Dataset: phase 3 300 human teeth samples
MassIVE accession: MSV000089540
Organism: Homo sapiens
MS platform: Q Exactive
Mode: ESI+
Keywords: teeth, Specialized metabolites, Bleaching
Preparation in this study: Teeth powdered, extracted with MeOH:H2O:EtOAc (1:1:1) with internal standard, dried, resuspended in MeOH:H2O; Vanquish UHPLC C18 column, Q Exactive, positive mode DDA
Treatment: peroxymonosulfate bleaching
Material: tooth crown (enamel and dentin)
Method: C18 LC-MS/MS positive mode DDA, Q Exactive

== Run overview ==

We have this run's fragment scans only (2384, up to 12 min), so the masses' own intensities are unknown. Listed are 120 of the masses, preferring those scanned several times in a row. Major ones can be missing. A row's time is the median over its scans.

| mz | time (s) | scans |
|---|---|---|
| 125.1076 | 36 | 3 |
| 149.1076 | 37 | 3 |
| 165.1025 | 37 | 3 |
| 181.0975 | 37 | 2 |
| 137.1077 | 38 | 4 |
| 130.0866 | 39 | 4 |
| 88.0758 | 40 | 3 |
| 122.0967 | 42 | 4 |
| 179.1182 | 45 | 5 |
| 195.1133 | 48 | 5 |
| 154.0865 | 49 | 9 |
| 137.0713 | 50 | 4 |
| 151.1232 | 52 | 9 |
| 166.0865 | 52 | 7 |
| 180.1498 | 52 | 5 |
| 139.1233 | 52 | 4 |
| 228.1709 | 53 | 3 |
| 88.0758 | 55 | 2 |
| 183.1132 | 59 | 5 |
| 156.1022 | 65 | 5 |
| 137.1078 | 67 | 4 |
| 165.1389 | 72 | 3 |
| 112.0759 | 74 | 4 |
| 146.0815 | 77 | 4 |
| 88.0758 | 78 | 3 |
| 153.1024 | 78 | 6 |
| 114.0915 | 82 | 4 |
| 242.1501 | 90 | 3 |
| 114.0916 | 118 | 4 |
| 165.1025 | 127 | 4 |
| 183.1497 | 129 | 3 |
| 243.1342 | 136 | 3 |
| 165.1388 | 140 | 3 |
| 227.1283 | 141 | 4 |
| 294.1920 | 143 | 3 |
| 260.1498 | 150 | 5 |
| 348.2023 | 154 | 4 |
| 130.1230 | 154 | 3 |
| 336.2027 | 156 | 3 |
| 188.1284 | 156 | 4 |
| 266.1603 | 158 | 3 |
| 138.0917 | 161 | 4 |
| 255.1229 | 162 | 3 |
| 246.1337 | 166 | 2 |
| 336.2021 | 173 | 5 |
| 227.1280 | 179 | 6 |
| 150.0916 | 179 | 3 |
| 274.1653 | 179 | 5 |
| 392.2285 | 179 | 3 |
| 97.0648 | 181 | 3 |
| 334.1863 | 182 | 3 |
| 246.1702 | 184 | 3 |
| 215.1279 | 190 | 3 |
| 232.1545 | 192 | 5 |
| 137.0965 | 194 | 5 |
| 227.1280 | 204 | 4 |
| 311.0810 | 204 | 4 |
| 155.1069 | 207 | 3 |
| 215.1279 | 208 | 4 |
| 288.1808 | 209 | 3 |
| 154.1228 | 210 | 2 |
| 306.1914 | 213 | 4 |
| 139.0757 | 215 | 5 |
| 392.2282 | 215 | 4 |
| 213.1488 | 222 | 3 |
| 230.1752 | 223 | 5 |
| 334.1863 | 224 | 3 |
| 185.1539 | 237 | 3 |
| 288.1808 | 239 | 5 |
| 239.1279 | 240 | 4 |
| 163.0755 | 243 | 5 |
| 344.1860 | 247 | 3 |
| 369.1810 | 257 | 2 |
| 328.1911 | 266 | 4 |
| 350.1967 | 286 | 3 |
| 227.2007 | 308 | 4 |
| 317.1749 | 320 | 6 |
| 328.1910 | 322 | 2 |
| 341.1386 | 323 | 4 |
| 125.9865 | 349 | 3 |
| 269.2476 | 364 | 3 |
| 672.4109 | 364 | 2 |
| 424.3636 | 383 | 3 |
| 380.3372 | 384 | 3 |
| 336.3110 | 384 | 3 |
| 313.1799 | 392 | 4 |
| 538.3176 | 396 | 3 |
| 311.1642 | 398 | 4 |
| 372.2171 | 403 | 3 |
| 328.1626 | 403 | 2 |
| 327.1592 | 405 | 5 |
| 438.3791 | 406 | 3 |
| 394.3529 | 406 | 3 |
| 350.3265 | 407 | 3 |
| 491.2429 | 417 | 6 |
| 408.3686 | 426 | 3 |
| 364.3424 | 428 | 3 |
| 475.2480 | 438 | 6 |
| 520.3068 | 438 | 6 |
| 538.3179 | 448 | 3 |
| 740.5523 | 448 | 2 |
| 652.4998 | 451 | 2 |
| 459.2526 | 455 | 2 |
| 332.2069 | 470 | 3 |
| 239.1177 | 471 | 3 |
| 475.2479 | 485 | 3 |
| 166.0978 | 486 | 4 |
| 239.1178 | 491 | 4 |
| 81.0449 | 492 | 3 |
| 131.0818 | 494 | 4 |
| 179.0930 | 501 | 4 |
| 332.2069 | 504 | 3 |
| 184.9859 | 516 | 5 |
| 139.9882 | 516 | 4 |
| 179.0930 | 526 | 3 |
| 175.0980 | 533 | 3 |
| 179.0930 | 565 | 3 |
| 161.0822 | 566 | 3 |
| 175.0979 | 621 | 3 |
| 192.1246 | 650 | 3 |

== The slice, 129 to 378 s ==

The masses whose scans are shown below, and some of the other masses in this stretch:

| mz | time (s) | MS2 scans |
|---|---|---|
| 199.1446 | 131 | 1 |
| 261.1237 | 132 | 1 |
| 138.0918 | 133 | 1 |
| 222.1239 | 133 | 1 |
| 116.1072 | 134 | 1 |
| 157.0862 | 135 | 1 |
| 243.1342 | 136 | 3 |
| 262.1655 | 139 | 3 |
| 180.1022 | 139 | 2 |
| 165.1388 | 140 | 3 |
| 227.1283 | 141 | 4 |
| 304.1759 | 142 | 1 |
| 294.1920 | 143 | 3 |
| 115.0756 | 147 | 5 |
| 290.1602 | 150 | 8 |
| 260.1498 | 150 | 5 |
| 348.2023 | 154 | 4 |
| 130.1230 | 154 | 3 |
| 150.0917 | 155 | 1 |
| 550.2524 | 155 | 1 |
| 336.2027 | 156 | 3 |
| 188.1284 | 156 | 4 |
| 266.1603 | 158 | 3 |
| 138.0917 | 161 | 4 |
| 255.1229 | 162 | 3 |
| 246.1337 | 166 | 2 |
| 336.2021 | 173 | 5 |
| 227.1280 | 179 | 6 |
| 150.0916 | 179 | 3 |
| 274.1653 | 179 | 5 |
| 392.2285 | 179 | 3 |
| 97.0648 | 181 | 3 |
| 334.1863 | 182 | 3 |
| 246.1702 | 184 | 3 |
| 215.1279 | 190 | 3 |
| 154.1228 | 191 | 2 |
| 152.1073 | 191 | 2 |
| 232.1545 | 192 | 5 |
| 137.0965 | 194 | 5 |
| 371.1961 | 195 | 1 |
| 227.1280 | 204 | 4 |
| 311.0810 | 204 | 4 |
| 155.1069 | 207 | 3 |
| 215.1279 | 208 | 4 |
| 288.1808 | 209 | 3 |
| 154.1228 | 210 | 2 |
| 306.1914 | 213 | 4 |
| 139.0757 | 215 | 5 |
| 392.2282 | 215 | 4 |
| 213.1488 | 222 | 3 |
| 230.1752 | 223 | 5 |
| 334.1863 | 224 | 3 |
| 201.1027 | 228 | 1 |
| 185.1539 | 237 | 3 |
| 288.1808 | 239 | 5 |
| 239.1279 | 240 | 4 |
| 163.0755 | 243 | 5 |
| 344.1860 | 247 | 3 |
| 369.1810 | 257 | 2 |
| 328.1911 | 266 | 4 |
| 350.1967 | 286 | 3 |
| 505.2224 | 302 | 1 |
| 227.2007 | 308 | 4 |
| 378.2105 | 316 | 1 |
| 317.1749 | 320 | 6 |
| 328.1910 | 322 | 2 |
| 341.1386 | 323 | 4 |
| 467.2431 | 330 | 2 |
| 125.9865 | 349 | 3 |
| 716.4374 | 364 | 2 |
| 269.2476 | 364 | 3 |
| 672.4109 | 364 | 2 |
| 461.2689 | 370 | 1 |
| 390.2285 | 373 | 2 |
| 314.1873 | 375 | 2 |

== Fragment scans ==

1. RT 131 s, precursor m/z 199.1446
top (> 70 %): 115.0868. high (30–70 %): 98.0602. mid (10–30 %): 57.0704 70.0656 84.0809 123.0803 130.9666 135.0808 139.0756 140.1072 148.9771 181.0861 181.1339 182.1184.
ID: The ion is C10H19N2O2+. Estimated probability 0.99.
Fragment ions: 57.0704 = C4H9+ | 70.0656 = C4H8N+ | 84.0809 = C5H10N+ | 98.0602 = C5H8NO+ | 115.0868 = C5H11N2O+ loss of C5H8O | 135.0808 = C9H11O+ | 139.0756 = C8H11O2+ loss of C2H8N2 | 140.1072 = C8H14NO+ loss of C2H5NO | 181.1339 = C10H17N2O+ loss of H2O | 182.1184 = C10H16NO2+ loss of NH3

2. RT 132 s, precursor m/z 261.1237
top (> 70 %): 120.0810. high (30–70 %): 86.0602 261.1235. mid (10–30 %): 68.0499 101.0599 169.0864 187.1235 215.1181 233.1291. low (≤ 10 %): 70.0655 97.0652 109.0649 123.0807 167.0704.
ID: The ion is C14H17N2O3+. Estimated probability 1.00. Class: Carboxylic acids and derivatives.
Fragment ions: 68.0499 = C4H6N+ | 70.0655 = C4H8N+ | 86.0602 = C4H8NO+ | 97.0652 = C6H9O+ | 101.0599 = C5H9O2+ | 109.0649 = C7H9O+ | 120.0810 = C8H10N+ | 167.0704 = C9H11O3+ loss of C5H6N2 | 169.0864 = C9H13O3+ loss of C5H4N2 | 187.1235 = C12H15N2+ loss of C2H2O3 | 215.1181 = C13H15N2O+ loss of CH2O2 | 233.1291 = C13H17N2O2+ loss of CO | 261.1235 = precursor

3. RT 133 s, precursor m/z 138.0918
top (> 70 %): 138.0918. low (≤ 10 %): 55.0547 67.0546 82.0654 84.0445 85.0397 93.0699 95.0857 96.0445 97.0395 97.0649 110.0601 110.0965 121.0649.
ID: Ion formula probably C8H12NO+. Estimated probability 0.73.
Fragment ions: 55.0547 = C4H7+ loss of C4H5NO | 67.0546 = C5H7+ loss of C3H5NO | 82.0654 = C5H8N+ loss of C3H4O | 84.0445 = C4H6NO+ loss of C4H6 | 93.0699 = C7H9+ loss of CH3NO | 95.0857 = C7H11+ loss of HNCO | 96.0445 = C5H6NO+ loss of C3H6 | 97.0649 = C6H9O+ loss of C2H3N | 110.0601 = C6H8NO+ loss of C2H4 | 110.0965 = C7H12N+ loss of CO | 121.0649 = C8H9O+ loss of NH3 | 138.0918 = precursor

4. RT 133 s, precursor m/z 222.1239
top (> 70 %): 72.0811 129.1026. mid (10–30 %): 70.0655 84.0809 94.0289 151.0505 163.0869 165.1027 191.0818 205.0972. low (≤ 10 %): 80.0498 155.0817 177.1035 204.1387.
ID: C11H16N3O2+; most likely C11H15N3O2 as [M+H]+. No structure assigned. Estimated probability 0.79. Class: Carboxylic acids and derivatives.
Fragment ions: 70.0655 = C4H8N+ | 72.0811 = C4H10N+ | 80.0498 = C5H6N+ | 84.0809 = C5H10N+ | 94.0289 = C5H4NO+ | 129.1026 = C6H13N2O+ loss of C5H3NO | 151.0505 = C7H7N2O2+ loss of C4H9N | 155.0817 = C7H11N2O2+ loss of C4H5N | 163.0869 = C9H11N2O+ loss of C2H5NO | 165.1027 = C9H13N2O+ loss of C2H3NO | 177.1035 = C10H13N2O+ loss of CH3NO | 191.0818 = C10H11N2O2+ loss of CH5N | 205.0972 = C11H13N2O2+ loss of NH3

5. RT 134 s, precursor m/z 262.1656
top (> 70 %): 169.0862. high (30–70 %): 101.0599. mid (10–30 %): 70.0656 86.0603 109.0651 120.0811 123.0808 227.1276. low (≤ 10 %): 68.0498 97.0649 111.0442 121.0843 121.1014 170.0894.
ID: The ion is C12H24NO5+. Estimated probability 1.00.
Fragment ions: 97.0649 = C6H9O+ | 101.0599 = C5H9O2+ | 109.0651 = C7H9O+ | 111.0442 = C6H7O2+ | 121.1014 = C9H13+ | 169.0862 = C9H13O3+ | 227.1276 = C12H19O4+ loss of H2O + NH3

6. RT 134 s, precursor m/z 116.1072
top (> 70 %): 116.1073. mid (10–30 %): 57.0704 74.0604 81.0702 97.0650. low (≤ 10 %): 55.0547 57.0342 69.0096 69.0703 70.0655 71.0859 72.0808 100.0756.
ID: The ion is C6H14NO+. Estimated probability 1.00.
Fragment ions: 55.0547 = C4H7+ loss of C2H7NO | 57.0342 = C3H5O+ loss of C3H9N | 57.0704 = C4H9+ loss of C2H5NO | 69.0703 = C5H9+ loss of CH5NO | 70.0655 = C4H8N+ loss of C2H6O | 71.0859 = C5H11+ loss of CH3NO | 72.0808 = C4H10N+ loss of C2H4O | 74.0604 = C3H8NO+ loss of C3H6 | 81.0702 = C6H9+ loss of H2O + NH3 | 100.0756 = C5H10NO+ loss of CH4 | 116.1073 = precursor

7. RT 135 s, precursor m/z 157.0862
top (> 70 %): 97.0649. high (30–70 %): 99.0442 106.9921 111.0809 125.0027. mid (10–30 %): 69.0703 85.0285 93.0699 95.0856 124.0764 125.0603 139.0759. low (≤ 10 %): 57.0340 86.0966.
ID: C8H13O3+; most likely C8H12O3 as [M+H]+. No structure assigned. Estimated probability 0.77.
Fragment ions: 57.0340 = C3H5O+ | 69.0703 = C5H9+ loss of C3H4O3 | 85.0285 = C4H5O2+ loss of C4H8O | 93.0699 = C7H9+ loss of CH2O2 + H2O | 95.0856 = C7H11+ loss of CH2O3 | 97.0649 = C6H9O+ loss of C2H4O2 | 99.0442 = C5H7O2+ loss of C3H6O | 111.0809 = C7H11O+ loss of CH2O2 | 125.0603 = C7H9O2+ loss of CH4O | 139.0759 = C8H11O2+ loss of H2O
Structure candidates for C8H12O3 [M+H]+, most likely first: octane-2,4,7-trione, CC(=O)CCC(=O)CC(C)=O, p=6% | octane-2,5,6-trione, CCC(=O)C(=O)CCC(C)=O, p=4% | none of these, p=90%

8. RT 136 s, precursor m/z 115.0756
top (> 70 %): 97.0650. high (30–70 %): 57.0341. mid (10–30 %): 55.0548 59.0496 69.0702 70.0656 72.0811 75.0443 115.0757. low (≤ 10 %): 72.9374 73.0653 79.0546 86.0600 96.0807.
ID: The ion is best explained as C6H11O2+.
Fragment ions: 55.0548 = C4H7+ loss of C2H4O2 | 57.0341 = C3H5O+ loss of C3H6O | 59.0496 = C3H7O+ loss of C3H4O | 69.0702 = C5H9+ loss of CH2O2 | 73.0653 = C4H9O+ loss of C2H2O | 75.0443 = C3H7O2+ loss of C3H4 | 79.0546 = C6H7+ loss of 2 H2O | 97.0650 = C6H9O+ loss of H2O | 115.0757 = precursor

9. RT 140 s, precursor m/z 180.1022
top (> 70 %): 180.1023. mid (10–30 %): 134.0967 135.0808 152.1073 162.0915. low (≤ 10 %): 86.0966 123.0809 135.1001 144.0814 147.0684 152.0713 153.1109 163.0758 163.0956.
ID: C10H14NO2+; most likely C10H13NO2 as [M+H]+. No structure assigned. Estimated probability 0.90.
Fragment ions: 134.0967 = C9H12N+ loss of CH2O2 | 135.0808 = C9H11O+ loss of CH3NO | 144.0814 = C10H10N+ loss of 2 H2O | 152.0713 = C8H10NO2+ loss of C2H4 | 152.1073 = C9H14NO+ loss of CO | 162.0915 = C10H12NO+ loss of H2O | 163.0758 = C10H11O2+ loss of NH3 | 180.1023 = precursor

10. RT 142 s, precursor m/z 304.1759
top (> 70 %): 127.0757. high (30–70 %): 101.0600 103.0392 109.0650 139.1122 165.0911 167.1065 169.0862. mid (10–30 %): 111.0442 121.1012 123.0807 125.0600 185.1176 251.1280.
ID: C14H26NO6+; most likely C14H22O6 as [M+NH4]+. No structure assigned. Estimated probability 0.96.
Fragment ions: 101.0600 = C5H9O2+ | 103.0392 = C4H7O3+ | 109.0650 = C7H9O+ | 111.0442 = C6H7O2+ | 121.1012 = C9H13+ | 125.0600 = C7H9O2+ | 127.0757 = C7H11O2+ | 139.1122 = C9H15O+ | 165.0911 = C10H13O2+ | 167.1065 = C10H15O2+ | 169.0862 = C9H13O3+ | 185.1176 = C10H17O3+ | 251.1280 = C14H19O4+ loss of 2 H2O + NH3

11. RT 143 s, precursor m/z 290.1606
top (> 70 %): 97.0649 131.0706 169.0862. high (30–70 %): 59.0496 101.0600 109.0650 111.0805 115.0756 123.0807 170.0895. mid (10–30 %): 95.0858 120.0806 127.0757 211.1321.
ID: The ion is C13H24NO6+. Estimated probability 0.91.
Fragment ions: 59.0496 = C3H7O+ | 95.0858 = C7H11+ | 97.0649 = C6H9O+ | 101.0600 = C5H9O2+ | 109.0650 = C7H9O+ | 111.0805 = C7H11O+ | 115.0756 = C6H11O2+ | 127.0757 = C7H11O2+ | 131.0706 = C6H11O3+ | 169.0862 = C9H13O3+

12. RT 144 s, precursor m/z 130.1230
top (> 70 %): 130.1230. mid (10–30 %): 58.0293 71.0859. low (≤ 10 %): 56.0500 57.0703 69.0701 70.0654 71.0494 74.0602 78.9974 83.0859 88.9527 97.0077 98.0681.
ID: C7H16NO+; most likely C7H15NO as [M+H]+. No structure assigned. Estimated probability 0.93.
Fragment ions: 56.0500 = C3H6N+ loss of C4H10O | 57.0703 = C4H9+ loss of C3H7NO | 58.0293 = C2H4NO+ loss of C5H12 | 69.0701 = C5H9+ loss of C2H7NO | 70.0654 = C4H8N+ loss of C3H8O | 71.0494 = C4H7O+ loss of C3H9N | 71.0859 = C5H11+ loss of C2H5NO | 74.0602 = C3H8NO+ loss of C4H8 | 83.0859 = C6H11+ loss of CH5NO | 130.1230 = precursor
Structure candidates for C7H15NO [M+H]+, most likely first: N,3-dimethylpentanamide, CCC(C)CC(=O)NC, p=10% | none of these, p=90%

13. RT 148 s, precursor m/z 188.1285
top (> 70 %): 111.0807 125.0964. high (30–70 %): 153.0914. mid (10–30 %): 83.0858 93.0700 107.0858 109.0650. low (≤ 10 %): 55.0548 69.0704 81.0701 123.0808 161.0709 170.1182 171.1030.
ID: The ion is C9H18NO3+. Estimated probability 1.00. Class: Lactones.
Fragment ions: 55.0548 = C4H7+ | 69.0704 = C5H9+ | 81.0701 = C6H9+ | 83.0858 = C6H11+ | 93.0700 = C7H9+ | 107.0858 = C8H11+ | 109.0650 = C7H9O+ | 111.0807 = C7H11O+ loss of C2H7NO2 | 125.0964 = C8H13O+ loss of CH5NO2 | 153.0914 = C9H13O2+ loss of H2O + NH3 | 170.1182 = C9H16NO2+ loss of H2O

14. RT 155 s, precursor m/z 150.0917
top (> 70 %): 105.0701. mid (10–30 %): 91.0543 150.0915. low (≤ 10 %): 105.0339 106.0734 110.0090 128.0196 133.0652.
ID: The ion is C9H12NO+. Estimated probability 1.00. Class: Benzene and substituted derivatives.
Fragment ions: 91.0543 = C7H7+ loss of C2H5NO | 105.0701 = C8H9+ loss of CH3NO | 133.0652 = C9H9O+ loss of NH3 | 150.0915 = precursor

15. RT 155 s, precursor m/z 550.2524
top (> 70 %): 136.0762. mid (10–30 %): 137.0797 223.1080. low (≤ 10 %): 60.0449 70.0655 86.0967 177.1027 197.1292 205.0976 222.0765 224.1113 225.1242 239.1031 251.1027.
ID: The ion is C25H36N5O9+. Estimated probability 0.99. Class: Polypeptides.
Fragment ions: 60.0449 = C2H6NO+ | 136.0762 = C8H10NO+ | 177.1027 = C10H13N2O+ | 197.1292 = C10H17N2O2+ | 205.0976 = C11H13N2O2+ | 223.1080 = C11H15N2O3+ | 225.1242 = C11H17N2O3+ | 239.1031 = C11H15N2O4+

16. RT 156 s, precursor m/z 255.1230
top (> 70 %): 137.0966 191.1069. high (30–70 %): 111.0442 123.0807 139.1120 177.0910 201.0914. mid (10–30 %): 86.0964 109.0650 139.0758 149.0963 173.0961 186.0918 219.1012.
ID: Level 4: C13H19O5+.
Fragment ions: 109.0650 = C7H9O+ | 111.0442 = C6H7O2+ | 137.0966 = C9H13O+ | 139.0758 = C8H11O2+ | 139.1120 = C9H15O+ | 149.0963 = C10H13O+ | 173.0961 = C12H13O+ | 177.0910 = C11H13O2+ loss of C2H6O3 | 191.1069 = C12H15O2+ loss of CH2O2 + H2O | 201.0914 = C13H13O2+ loss of 3 H2O | 219.1012 = C13H15O3+ loss of 2 H2O

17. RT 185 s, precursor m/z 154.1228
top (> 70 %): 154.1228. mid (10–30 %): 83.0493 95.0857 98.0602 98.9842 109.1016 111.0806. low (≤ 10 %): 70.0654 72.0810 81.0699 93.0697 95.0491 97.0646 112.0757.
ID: The ion is C9H16NO+. Estimated probability 1.00.
Fragment ions: 70.0654 = C4H8N+ loss of C5H8O | 72.0810 = C4H10N+ loss of C5H6O | 81.0699 = C6H9+ loss of C3H7NO | 83.0493 = C5H7O+ loss of C4H9N | 93.0697 = C7H9+ loss of C2H7NO | 95.0491 = C6H7O+ loss of C3H9N | 95.0857 = C7H11+ loss of C2H5NO | 97.0646 = C6H9O+ loss of C3H7N | 98.0602 = C5H8NO+ loss of C4H8 | 109.1016 = C8H13+ loss of CH3NO | 111.0806 = C7H11O+ loss of C2H5N | 112.0757 = C6H10NO+ loss of C3H6 | 154.1228 = precursor

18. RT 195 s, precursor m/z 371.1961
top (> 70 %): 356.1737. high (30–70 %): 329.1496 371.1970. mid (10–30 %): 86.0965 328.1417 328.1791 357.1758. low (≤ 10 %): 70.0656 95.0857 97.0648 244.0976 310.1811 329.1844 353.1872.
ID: Ranked ion formulas (unconfirmed): C21H27N2O4+ 0.72. If right, neutral C21H26N2O4, [M+H]+. Assuming C21H27N2O4+: assigned product ions: 353.1872 C21H25N2O3+, 329.1496 C18H21N2O4+, 310.1811 C20H24NO2+, 244.0976 C14H14NO3+, 97.0648 C6H9O+, 95.0857 C7H11+, 86.0965 C5H12N+, 70.0656 C4H8N+. Precursor loses C3H6 to 329.1496.

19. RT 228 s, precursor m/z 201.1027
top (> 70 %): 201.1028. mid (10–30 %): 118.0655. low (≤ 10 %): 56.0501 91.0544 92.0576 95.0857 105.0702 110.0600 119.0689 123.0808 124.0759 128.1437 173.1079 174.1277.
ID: C12H13N2O+; most likely C12H12N2O as [M+H]+. No structure assigned. Estimated probability 0.86.
Fragment ions: 56.0501 = C3H6N+ | 91.0544 = C7H7+ | 105.0702 = C8H9+ loss of C4H4N2O | 110.0600 = C6H8NO+ loss of C6H5N | 118.0655 = C8H8N+ loss of C4H5NO | 124.0759 = C7H10NO+ loss of C5H3N | 173.1079 = C11H13N2+ loss of CO | 201.1028 = precursor
Structure candidates for C12H12N2O [M+H]+, most likely first: 4-benzylidene-2-ethyl-1H-imidazol-5-one, CCC1=NC(=Cc2ccccc2)C(=O)N1, p=38% | none of these, p=62%

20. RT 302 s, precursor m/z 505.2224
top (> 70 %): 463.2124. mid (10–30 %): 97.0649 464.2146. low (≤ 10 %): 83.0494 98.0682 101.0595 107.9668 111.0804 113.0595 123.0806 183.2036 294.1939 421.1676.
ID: Ranked ion formulas (unconfirmed): C22H37N2O9S+ 0.25. Precursor loses C2H2O to 463.2124. By mass alone: 97.0649 C6H9O+, 83.0494 C5H7O+.

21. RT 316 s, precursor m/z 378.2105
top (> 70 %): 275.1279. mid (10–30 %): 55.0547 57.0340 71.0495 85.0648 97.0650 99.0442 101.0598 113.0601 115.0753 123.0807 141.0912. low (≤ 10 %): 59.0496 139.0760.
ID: By mass alone: 141.0912 C8H13O2+, 139.0760 C8H11O2+, 113.0601 C6H9O2+, 101.0598 C5H9O2+, 99.0442 C5H7O2+, 97.0650 C6H9O+, 85.0648 C5H9O+, 71.0495 C4H7O+, 59.0496 C3H7O+, 57.0340 C3H5O+, 55.0547 C4H7+.

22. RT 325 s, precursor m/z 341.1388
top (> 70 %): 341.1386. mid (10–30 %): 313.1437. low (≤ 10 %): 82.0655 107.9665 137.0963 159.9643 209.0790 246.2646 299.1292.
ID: The ion is C20H21O5+. This scan alone may not settle the call. Estimated probability 0.96.
Fragment ions: 137.0963 = C9H13O+ | 299.1292 = C18H19O4+ loss of C2H2O | 313.1437 = C19H21O4+ loss of CO | 341.1386 = precursor

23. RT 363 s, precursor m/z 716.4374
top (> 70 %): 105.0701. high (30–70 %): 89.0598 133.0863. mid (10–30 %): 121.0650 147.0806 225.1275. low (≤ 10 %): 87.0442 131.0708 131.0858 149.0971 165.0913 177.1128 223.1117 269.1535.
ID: Ion formula probably C40H62NO10+. Estimated probability 0.57.
Fragment ions: 87.0442 = C4H7O2+ | 105.0701 = C8H9+ | 121.0650 = C8H9O+ | 131.0858 = C10H11+ | 147.0806 = C10H11O+ | 149.0971 = C10H13O+ | 165.0913 = C10H13O2+ | 225.1275 = C16H17O+ | 269.1535 = C18H21O2+

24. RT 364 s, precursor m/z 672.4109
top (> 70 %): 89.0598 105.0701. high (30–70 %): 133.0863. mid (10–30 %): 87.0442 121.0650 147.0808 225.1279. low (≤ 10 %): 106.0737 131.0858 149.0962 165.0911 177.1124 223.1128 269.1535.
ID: Ranked ion formulas (unconfirmed): C38H58NO9+ 0.58. Assuming C38H58NO9+: fragment formulas: 269.1535 C18H21O2+, 225.1279 C16H17O+, 165.0911 C10H13O2+, 149.0962 C10H13O+, 147.0808 C10H11O+, 131.0858 C10H11+, 121.0650 C8H9O+, 105.0701 C8H9+, 87.0442 C4H7O2+.

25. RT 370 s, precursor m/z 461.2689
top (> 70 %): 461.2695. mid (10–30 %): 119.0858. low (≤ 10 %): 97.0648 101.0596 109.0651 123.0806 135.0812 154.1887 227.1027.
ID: Ranked ion formulas (unconfirmed): C30H37O4+ 0.82; C22H41N2O6S+ 0.18. If right, neutral C30H36O4, [M+H]+. Assuming C30H37O4+: assigned ions: 135.0812 C9H11O+, 119.0858 C9H11+, 109.0651 C7H9O+, 101.0596 C5H9O2+, 97.0648 C6H9O+.

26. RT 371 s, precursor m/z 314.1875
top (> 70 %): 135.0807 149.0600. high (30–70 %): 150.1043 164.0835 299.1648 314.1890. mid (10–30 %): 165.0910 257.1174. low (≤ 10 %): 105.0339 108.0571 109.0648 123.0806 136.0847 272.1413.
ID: By mass alone: 135.0807 C9H11O+, 109.0648 C7H9O+.

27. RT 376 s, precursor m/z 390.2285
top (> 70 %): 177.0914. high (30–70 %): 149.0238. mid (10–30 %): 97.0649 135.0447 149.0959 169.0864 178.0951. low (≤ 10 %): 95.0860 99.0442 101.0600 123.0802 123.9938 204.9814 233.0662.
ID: Ion formula probably C22H32NO5+. Estimated probability 0.54.
Fragment ions: 95.0860 = C7H11+ | 97.0649 = C6H9O+ | 99.0442 = C5H7O2+ | 101.0600 = C5H9O2+ | 135.0447 = C8H7O2+ | 149.0238 = C8H5O3+ | 149.0959 = C10H13O+ | 169.0864 = C9H13O3+ | 177.0914 = C11H13O2+
Structure candidates for C22H28O5 [M+NH4]+, most likely first: Pyrethrin II, C=CC=CCC1=C(C)C(OC(=O)C2C(C=C(C)C(=O)OC)C2(C)C)CC1=O, p=14% | none of these, p=86%

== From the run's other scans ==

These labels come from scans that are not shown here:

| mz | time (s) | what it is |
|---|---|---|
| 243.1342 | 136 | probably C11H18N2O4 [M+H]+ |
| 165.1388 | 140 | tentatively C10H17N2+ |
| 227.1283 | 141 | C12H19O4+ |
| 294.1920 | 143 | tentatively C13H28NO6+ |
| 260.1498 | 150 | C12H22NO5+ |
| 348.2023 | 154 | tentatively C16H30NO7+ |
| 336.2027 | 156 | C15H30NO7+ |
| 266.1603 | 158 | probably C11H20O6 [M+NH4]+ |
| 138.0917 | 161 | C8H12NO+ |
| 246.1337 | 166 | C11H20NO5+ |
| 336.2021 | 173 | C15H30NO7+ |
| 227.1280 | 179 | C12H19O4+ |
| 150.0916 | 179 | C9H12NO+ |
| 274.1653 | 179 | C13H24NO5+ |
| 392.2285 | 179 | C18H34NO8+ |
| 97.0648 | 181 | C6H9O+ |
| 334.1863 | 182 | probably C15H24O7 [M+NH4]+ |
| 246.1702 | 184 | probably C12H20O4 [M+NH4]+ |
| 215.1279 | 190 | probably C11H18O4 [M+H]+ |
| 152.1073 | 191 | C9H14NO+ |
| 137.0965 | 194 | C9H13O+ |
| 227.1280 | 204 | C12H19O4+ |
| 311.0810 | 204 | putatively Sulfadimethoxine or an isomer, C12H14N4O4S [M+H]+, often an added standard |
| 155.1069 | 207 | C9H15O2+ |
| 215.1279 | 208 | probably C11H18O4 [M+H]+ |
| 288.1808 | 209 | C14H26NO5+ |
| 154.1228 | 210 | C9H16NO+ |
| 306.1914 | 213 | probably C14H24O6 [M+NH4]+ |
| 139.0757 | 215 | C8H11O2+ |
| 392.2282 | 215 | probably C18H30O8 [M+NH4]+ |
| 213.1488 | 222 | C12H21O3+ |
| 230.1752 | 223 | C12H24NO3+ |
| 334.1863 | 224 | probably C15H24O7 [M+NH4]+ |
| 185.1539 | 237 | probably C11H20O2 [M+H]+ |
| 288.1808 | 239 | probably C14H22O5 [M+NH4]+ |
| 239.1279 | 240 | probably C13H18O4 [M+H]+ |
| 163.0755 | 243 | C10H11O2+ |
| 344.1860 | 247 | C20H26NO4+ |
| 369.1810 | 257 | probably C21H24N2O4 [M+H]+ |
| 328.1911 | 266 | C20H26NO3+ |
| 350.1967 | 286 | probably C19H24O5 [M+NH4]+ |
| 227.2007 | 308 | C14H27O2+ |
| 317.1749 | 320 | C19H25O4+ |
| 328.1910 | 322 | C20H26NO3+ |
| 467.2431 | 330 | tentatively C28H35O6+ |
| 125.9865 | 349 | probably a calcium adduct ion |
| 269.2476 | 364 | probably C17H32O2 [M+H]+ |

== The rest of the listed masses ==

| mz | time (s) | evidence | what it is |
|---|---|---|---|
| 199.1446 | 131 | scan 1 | C10H19N2O2+ |
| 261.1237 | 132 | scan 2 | C14H17N2O3+ |
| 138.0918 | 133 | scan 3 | tentatively C8H12NO+ |
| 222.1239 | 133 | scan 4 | probably C11H15N3O2 [M+H]+ |
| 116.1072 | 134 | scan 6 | C6H14NO+ |
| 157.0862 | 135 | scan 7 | probably C8H12O3 [M+H]+ |
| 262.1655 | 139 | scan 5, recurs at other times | C12H24NO5+ (perhaps background, or a peak's tail) |
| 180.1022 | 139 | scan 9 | probably C10H13NO2 [M+H]+ |
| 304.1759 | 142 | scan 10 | probably C14H22O6 [M+NH4]+ |
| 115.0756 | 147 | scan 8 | C6H11O2+ |
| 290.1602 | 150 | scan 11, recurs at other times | C13H24NO6+ (perhaps background, or a peak's tail) |
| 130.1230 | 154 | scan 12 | probably C7H15NO [M+H]+ |
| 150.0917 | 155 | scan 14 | C9H12NO+ |
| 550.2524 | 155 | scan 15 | C25H36N5O9+ |
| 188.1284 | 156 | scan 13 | C9H18NO3+ |
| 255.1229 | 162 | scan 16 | C13H19O5+ |
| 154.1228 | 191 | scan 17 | C9H16NO+ |
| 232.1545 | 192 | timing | probably [M+NH4]+ of the molecule that gives 215.1279 (C11H18O4) |
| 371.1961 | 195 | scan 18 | unknown |
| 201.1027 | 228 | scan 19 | probably C12H12N2O [M+H]+ |
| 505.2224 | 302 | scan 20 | unknown |
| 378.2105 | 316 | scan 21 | unknown |
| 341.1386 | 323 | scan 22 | probably C20H21O5+ |
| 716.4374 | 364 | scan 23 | tentatively C40H62NO10+, in a PEG-type series, so probably a contaminant |
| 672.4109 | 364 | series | likely a PEG-type polymer or detergent, one of a series with steps of C2H4O |
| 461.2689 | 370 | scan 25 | unknown |
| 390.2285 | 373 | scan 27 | tentatively C22H32NO5+ |
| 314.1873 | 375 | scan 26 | unknown |

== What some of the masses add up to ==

- At 190 s, 2 masses probably come from one molecule, C11H18O4: 215.1279 [M+H]+ and 232.1545 [M+NH4]+.